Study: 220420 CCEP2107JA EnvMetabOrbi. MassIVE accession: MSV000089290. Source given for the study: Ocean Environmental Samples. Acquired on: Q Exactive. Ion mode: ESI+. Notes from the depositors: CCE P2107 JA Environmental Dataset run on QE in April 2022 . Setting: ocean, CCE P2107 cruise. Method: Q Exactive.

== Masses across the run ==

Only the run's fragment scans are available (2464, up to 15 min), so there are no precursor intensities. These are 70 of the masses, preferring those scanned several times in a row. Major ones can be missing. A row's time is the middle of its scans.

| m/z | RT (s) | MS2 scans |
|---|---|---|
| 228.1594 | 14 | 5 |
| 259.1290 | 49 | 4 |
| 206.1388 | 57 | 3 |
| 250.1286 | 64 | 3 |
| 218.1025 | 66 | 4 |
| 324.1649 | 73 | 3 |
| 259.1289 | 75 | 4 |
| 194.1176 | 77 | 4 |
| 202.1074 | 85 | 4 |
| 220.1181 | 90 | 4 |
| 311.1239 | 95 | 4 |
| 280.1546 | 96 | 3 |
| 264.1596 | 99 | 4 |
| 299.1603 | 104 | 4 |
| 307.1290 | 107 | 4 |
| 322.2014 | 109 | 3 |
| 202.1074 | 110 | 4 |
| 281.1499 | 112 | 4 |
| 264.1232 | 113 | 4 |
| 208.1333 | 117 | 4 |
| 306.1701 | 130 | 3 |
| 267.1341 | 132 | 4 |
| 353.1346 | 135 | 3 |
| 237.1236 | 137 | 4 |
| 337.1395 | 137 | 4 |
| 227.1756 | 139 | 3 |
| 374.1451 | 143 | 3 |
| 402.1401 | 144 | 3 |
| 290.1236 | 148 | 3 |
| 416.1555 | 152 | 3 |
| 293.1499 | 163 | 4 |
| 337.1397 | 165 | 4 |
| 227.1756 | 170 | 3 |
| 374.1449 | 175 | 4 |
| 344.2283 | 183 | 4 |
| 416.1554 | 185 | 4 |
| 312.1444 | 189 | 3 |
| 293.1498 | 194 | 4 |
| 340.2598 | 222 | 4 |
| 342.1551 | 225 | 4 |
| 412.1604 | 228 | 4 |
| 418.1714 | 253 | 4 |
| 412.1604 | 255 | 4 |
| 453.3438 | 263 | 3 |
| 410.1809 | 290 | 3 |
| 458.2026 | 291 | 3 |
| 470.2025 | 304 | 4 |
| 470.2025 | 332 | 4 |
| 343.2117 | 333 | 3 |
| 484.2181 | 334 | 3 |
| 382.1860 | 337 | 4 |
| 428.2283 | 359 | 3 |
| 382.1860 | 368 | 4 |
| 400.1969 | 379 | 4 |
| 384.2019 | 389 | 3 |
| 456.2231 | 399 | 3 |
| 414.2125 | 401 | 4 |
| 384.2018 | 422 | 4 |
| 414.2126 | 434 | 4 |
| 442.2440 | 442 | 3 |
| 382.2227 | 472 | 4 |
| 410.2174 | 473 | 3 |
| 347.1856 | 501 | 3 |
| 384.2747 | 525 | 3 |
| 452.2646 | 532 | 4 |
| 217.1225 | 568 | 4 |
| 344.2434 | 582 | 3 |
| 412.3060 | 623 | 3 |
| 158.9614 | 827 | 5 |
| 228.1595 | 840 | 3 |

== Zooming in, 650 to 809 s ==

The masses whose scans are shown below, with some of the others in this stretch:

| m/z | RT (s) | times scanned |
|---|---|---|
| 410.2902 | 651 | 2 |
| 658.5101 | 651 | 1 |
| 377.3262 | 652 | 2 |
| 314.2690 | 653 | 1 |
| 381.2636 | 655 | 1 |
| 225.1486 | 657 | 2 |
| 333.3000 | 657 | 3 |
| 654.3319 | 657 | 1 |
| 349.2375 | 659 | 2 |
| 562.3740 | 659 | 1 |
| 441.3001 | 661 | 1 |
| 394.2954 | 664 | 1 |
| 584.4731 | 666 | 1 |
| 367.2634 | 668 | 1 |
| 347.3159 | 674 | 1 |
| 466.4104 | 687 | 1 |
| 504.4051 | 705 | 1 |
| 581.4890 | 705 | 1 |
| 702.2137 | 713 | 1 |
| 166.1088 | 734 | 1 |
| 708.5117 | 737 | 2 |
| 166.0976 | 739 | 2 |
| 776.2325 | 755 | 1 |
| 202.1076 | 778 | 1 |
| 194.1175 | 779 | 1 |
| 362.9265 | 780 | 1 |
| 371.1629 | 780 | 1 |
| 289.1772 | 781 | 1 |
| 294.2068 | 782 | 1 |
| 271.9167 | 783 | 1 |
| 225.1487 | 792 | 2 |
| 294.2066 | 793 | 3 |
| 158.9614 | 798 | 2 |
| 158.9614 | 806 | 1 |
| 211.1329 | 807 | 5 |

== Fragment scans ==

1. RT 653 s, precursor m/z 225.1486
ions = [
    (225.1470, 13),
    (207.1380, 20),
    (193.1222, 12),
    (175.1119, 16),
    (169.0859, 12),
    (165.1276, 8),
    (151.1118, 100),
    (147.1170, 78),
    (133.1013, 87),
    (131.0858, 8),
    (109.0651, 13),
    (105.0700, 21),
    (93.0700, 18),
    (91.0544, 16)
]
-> Likely formula C13H20O3 ([M+H]+, ion C13H21O3+).
Structure candidates for C13H20O3 [M+H]+, most likely first: 0.22 Methyl jasmonate, CCC=CCC1C(=O)CCC1CC(=O)OC; 0.78 other
Peak formulas, by exact mass: m/z 225.1470 C13H21O3+ (precursor); m/z 207.1380 C13H19O2+ (H2O lost); m/z 193.1222 C12H17O2+ (CH4O lost); m/z 175.1119 C12H15O+; m/z 169.0859 C9H13O3+ (C4H8 lost); m/z 165.1276 C11H17O+ (C2H4O2 lost); m/z 151.1118 C10H15O+ (C3H6O2 lost); m/z 147.1170 C11H15+ (C2H6O3 lost); m/z 131.0858 C10H11+; m/z 109.0651 C7H9O+ (C6H12O2 lost); m/z 105.0700 C8H9+ (C5H12O3 lost); m/z 93.0700 C7H9+ (C6H12O3 lost); m/z 91.0544 C7H7+ (C6H14O3 lost)

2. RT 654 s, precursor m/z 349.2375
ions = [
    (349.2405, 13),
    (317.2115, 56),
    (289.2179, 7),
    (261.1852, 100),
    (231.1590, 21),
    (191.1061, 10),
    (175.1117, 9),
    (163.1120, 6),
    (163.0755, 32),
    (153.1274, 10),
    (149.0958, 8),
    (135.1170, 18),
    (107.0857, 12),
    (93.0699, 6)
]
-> Likely formula C21H32O4 ([M+H]+, ion C21H33O4+).
Peak formulas, by exact mass: m/z 349.2405 C21H33O4+ (precursor); m/z 317.2115 C20H29O3+ (CH4O lost); m/z 261.1852 C17H25O2+ (C4H8O2 lost); m/z 231.1590 C12H23O4+ (C9H10 lost); m/z 191.1061 C12H15O2+ (C9H18O2 lost); m/z 175.1117 C12H15O+ (C9H18O3 lost); m/z 163.1120 C11H15O+ (C10H18O3 lost); m/z 163.0755 C10H11O2+ (C11H22O2 lost); m/z 153.1274 C10H17O+ (C11H16O3 lost); m/z 149.0958 C10H13O+; m/z 135.1170 C10H15+; m/z 107.0857 C8H11+; m/z 93.0699 C7H9+

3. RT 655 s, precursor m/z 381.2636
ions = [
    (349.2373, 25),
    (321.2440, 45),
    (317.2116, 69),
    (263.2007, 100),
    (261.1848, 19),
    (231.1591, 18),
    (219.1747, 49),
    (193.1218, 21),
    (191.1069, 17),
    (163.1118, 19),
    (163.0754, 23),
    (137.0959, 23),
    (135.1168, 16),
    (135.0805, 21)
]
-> Likely formula C22H36O5 ([M+H]+, ion C22H37O5+).
Peak formulas, by exact mass: m/z 349.2373 C21H33O4+ (CH4O lost); m/z 317.2116 C20H29O3+; m/z 263.2007 C17H27O2+ (C5H10O3 lost); m/z 261.1848 C17H25O2+ (C5H12O3 lost); m/z 231.1591 C12H23O4+ (C10H14O lost); m/z 219.1747 C15H23O+ (C7H14O4 lost); m/z 193.1218 C12H17O2+ (C10H20O3 lost); m/z 191.1069 C12H15O2+ (C10H22O3 lost); m/z 163.1118 C11H15O+; m/z 163.0754 C10H11O2+; m/z 137.0959 C9H13O+; m/z 135.1168 C10H15+; m/z 135.0805 C9H11O+

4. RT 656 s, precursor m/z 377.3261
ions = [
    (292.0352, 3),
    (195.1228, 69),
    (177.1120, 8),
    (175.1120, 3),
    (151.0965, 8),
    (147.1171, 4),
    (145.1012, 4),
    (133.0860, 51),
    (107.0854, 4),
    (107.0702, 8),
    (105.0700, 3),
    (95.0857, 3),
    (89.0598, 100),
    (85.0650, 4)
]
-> Likely formula C21H44O5 ([M+H]+, ion C21H45O5+). Class: Organooxygen compounds.
Structure candidates for C21H44O5 [M+H]+, most likely first: 0.46 2-[2-[2-(2-tridecoxyethoxy)ethoxy]ethoxy]ethanol, CCCCCCCCCCCCCOCCOCCOCCOCCO; 0.03 2-[2-[2-[2-(11-methyldodecoxy)ethoxy]ethoxy]ethoxy]ethanol, CC(C)CCCCCCCCCCOCCOCCOCCOCCO; 0.51 other
Peak formulas, by exact mass: m/z 195.1228 C8H19O5+ (C13H26 lost); m/z 151.0965 C6H15O4+; m/z 145.1012 C11H13+; m/z 107.0854 C8H11+; m/z 107.0702 C4H11O3+; m/z 85.0650 C5H9O+

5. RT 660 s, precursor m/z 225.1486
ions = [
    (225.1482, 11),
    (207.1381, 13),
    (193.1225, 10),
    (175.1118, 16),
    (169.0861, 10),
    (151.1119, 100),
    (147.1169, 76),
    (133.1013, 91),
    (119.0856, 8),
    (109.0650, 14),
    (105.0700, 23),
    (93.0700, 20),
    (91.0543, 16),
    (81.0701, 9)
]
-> Likely formula C13H20O3 ([M+H]+, ion C13H21O3+).
Structure candidates for C13H20O3 [M+H]+, most likely first: 0.22 Methyl jasmonate, CCC=CCC1C(=O)CCC1CC(=O)OC; 0.78 other
Peak formulas, by exact mass: m/z 225.1482 C13H21O3+ (precursor); m/z 207.1381 C13H19O2+ (H2O lost); m/z 193.1225 C12H17O2+ (CH4O lost); m/z 175.1118 C12H15O+; m/z 169.0861 C9H13O3+ (C4H8 lost); m/z 151.1119 C10H15O+ (C3H6O2 lost); m/z 147.1169 C11H15+ (C2H6O3 lost); m/z 119.0856 C9H11+ (C4H10O3 lost); m/z 109.0650 C7H9O+ (C6H12O2 lost); m/z 105.0700 C8H9+ (C5H12O3 lost); m/z 93.0700 C7H9+ (C6H12O3 lost); m/z 91.0543 C7H7+ (C6H14O3 lost); m/z 81.0701 C6H9+ (C7H12O3 lost)

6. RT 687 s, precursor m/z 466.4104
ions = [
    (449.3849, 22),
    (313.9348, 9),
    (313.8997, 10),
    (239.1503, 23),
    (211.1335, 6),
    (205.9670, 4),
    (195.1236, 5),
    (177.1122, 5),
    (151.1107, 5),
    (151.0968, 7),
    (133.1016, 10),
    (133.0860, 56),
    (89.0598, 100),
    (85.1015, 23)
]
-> [M+NH4]+ of C25H52O6; a weak lead is CCCCCCCCCCCCCCCOCCOCCOCCOCCOCCO or something close to it. Class: Organooxygen compounds.
Peak formulas, by exact mass: m/z 449.3849 C25H53O6+ (NH3 lost); m/z 211.1335 C12H19O3+; m/z 195.1236 C8H19O5+; m/z 151.0968 C6H15O4+; m/z 85.1015 C6H13+

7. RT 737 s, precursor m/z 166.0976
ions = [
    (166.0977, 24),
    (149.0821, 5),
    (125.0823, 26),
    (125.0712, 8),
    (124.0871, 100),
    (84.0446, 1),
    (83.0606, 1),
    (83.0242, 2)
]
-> Likely formula C8H11N3O ([M+H]+, ion C8H12N3O+). Class: Organonitrogen compounds.
Structure candidates for C8H11N3O [M+H]+, most likely first: 0.08 N-(2,5-dimethylpyrimidin-4-yl)acetamide, CC(=O)Nc1nc(C)ncc1C (in silico); 0.06 N-(2,6-dimethylpyrimidin-4-yl)acetamide, CC(=O)Nc1cc(C)nc(C)n1 (in silico); 0.06 N-(4,6-dimethylpyrimidin-2-yl)acetamide, CC(=O)Nc1nc(C)cc(C)n1; 0.80 other
Peak formulas, by exact mass: m/z 166.0977 C8H12N3O+ (precursor); m/z 125.0712 C6H9N2O+ (C2H3N lost); m/z 124.0871 C6H10N3+ (C2H2O lost)

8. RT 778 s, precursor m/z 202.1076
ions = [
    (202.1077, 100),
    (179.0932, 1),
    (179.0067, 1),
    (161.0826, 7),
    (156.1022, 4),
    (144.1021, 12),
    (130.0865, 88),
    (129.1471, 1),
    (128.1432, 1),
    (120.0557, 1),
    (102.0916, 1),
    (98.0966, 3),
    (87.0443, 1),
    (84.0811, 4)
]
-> Composition C9H16NO4+; not identified further. Class: Carboxylic acids and derivatives.
Peak formulas, by exact mass: m/z 202.1077 C9H16NO4+ (precursor); m/z 156.1022 C8H14NO2+ (CH2O2 lost); m/z 144.1021 C7H14NO2+ (C2H2O2 lost); m/z 130.0865 C6H12NO2+ (C3H4O2 lost); m/z 84.0811 C5H10N+ (C4H6O4 lost)

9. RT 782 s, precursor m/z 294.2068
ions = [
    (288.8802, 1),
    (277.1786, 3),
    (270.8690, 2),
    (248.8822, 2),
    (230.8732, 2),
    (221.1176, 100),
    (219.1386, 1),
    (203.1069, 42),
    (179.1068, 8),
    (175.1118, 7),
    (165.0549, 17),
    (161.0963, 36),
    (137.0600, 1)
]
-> Composition C17H28NO3+; not identified further. Class: Benzene and substituted derivatives.
Peak formulas, by exact mass: m/z 221.1176 C13H17O3+ (C4H11N lost); m/z 179.1068 C11H15O2+ (C6H13NO lost); m/z 175.1118 C12H15O+ (C5H13NO2 lost); m/z 165.0549 C9H9O3+ (C8H19N lost); m/z 161.0963 C11H13O+ (C6H15NO2 lost)

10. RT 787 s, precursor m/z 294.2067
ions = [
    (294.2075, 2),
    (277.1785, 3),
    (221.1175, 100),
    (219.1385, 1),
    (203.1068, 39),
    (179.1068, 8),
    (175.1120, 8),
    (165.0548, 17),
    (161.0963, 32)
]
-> Composition C17H28NO3+; not identified further. Class: Benzene and substituted derivatives.
Peak formulas, by exact mass: m/z 294.2075 C17H28NO3+ (precursor); m/z 221.1175 C13H17O3+ (C4H11N lost); m/z 179.1068 C11H15O2+ (C6H13NO lost); m/z 175.1120 C12H15O+ (C5H13NO2 lost); m/z 165.0548 C9H9O3+ (C8H19N lost); m/z 161.0963 C11H13O+ (C6H15NO2 lost)

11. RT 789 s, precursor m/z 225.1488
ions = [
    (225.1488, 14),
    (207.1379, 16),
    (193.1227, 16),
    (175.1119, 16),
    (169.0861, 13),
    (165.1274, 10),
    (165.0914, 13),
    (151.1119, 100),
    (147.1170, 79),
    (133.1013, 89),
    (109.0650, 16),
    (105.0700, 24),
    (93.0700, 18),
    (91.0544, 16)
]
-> Likely formula C13H20O3 ([M+H]+, ion C13H21O3+).
Structure candidates for C13H20O3 [M+H]+, most likely first: 0.22 Methyl jasmonate, CCC=CCC1C(=O)CCC1CC(=O)OC; 0.78 other
Peak formulas, by exact mass: m/z 225.1488 C13H21O3+ (precursor); m/z 207.1379 C13H19O2+ (H2O lost); m/z 193.1227 C12H17O2+ (CH4O lost); m/z 175.1119 C12H15O+; m/z 169.0861 C9H13O3+ (C4H8 lost); m/z 165.1274 C11H17O+ (C2H4O2 lost); m/z 165.0914 C10H13O2+ (C3H8O lost); m/z 151.1119 C10H15O+ (C3H6O2 lost); m/z 147.1170 C11H15+ (C2H6O3 lost); m/z 109.0650 C7H9O+ (C6H12O2 lost); m/z 105.0700 C8H9+ (C5H12O3 lost); m/z 93.0700 C7H9+ (C6H12O3 lost); m/z 91.0544 C7H7+ (C6H14O3 lost)

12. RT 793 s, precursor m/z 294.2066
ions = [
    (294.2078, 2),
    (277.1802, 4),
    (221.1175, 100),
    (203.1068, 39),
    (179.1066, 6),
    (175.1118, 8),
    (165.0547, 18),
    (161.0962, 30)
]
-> Composition C17H28NO3+; not identified further. Class: Benzene and substituted derivatives.
Peak formulas, by exact mass: m/z 294.2078 C17H28NO3+ (precursor); m/z 221.1175 C13H17O3+ (C4H11N lost); m/z 179.1066 C11H15O2+ (C6H13NO lost); m/z 175.1118 C12H15O+ (C5H13NO2 lost); m/z 165.0547 C9H9O3+ (C8H19N lost); m/z 161.0962 C11H13O+ (C6H15NO2 lost)

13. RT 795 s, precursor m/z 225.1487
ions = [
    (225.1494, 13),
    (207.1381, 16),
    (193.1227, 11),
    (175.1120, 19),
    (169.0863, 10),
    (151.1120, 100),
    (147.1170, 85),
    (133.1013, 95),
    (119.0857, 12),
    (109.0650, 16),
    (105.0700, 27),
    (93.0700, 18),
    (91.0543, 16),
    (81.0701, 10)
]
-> Likely formula C13H20O3 ([M+H]+, ion C13H21O3+).
Structure candidates for C13H20O3 [M+H]+, most likely first: 0.22 Methyl jasmonate, CCC=CCC1C(=O)CCC1CC(=O)OC; 0.78 other
Peak formulas, by exact mass: m/z 225.1494 C13H21O3+ (precursor); m/z 207.1381 C13H19O2+ (H2O lost); m/z 193.1227 C12H17O2+ (CH4O lost); m/z 175.1120 C12H15O+; m/z 169.0863 C9H13O3+ (C4H8 lost); m/z 151.1120 C10H15O+ (C3H6O2 lost); m/z 147.1170 C11H15+ (C2H6O3 lost); m/z 119.0857 C9H11+ (C4H10O3 lost); m/z 109.0650 C7H9O+ (C6H12O2 lost); m/z 105.0700 C8H9+ (C5H12O3 lost); m/z 93.0700 C7H9+ (C6H12O3 lost); m/z 91.0543 C7H7+ (C6H14O3 lost); m/z 81.0701 C6H9+ (C7H12O3 lost)

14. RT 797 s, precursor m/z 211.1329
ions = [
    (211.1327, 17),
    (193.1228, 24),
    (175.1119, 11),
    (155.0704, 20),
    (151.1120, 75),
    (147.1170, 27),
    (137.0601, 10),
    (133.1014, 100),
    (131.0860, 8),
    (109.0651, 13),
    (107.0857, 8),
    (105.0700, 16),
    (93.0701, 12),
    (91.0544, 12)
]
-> [M+H]+, C12H18O3, CCC=CCC1C(=O)CCC1CC(=O)O, Jasmonic acid [level 2].
Peak formulas, by exact mass: m/z 211.1327 C12H19O3+ (precursor); m/z 193.1228 C12H17O2+ (H2O lost); m/z 175.1119 C12H15O+ (2 H2O lost); m/z 155.0704 C8H11O3+ (*CC1C(=O)CCC1CC(=O)O); m/z 151.1120 C10H15O+ (*C1CCC(=O)C1CC=CCC); m/z 147.1170 C11H15+ (CH2O2 + H2O lost); m/z 137.0601 C8H9O2+ (C4H10O lost); m/z 131.0860 C10H11+; m/z 109.0651 C7H9O+ (C5H10O2 lost); m/z 107.0857 C8H11+ (C4H8O3 lost); m/z 105.0700 C8H9+ (C4H10O3 lost); m/z 93.0701 C7H9+ (C5H10O3 lost); m/z 91.0544 C7H7+ (C5H12O3 lost)

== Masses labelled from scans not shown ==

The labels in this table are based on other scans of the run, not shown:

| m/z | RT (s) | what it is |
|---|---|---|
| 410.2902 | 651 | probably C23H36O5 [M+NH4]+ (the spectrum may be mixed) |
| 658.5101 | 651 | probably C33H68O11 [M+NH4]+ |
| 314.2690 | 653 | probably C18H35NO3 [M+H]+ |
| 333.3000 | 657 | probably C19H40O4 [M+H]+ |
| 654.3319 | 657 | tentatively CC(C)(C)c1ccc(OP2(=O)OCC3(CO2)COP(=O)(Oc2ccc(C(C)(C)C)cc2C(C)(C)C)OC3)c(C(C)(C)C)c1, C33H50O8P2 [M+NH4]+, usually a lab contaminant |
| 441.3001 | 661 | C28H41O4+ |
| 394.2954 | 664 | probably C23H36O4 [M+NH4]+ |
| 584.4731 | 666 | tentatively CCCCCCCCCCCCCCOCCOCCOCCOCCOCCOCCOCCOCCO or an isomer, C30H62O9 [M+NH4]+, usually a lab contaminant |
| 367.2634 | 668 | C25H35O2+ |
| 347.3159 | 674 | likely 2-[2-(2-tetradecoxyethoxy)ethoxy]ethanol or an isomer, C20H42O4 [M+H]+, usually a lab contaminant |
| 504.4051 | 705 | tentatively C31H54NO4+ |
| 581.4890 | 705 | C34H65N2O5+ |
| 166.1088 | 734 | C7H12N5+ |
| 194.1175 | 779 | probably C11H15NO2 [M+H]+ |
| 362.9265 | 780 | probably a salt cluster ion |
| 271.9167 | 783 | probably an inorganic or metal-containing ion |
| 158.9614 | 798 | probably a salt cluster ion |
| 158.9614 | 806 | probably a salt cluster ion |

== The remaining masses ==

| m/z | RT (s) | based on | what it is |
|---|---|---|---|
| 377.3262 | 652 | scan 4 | probably C21H44O5 [M+H]+ |
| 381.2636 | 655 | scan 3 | probably C22H36O5 [M+H]+ |
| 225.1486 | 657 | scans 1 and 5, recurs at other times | probably C13H20O3 [M+H]+ (perhaps background, or a peak's tail) |
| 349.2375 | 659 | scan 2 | probably C21H32O4 [M+H]+ |
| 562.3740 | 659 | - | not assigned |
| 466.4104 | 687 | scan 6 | tentatively CCCCCCCCCCCCCCCOCCOCCOCCOCCOCCO or an isomer, C25H52O6 [M+NH4]+, usually a lab contaminant |
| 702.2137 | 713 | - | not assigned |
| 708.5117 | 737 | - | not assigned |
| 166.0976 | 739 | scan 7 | probably C8H11N3O [M+H]+ |
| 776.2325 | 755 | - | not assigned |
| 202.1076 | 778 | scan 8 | C9H16NO4+ |
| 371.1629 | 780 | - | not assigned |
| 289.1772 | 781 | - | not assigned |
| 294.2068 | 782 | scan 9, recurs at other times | C17H28NO3+ (perhaps background, or a peak's tail) |
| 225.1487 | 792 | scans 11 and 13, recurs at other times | probably C13H20O3 [M+H]+ (perhaps background, or a peak's tail) |
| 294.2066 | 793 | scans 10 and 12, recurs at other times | C17H28NO3+ (perhaps background, or a peak's tail) |
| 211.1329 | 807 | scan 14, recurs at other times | putatively Jasmonic acid, C12H18O3 [M+H]+ (perhaps background, or a peak's tail) |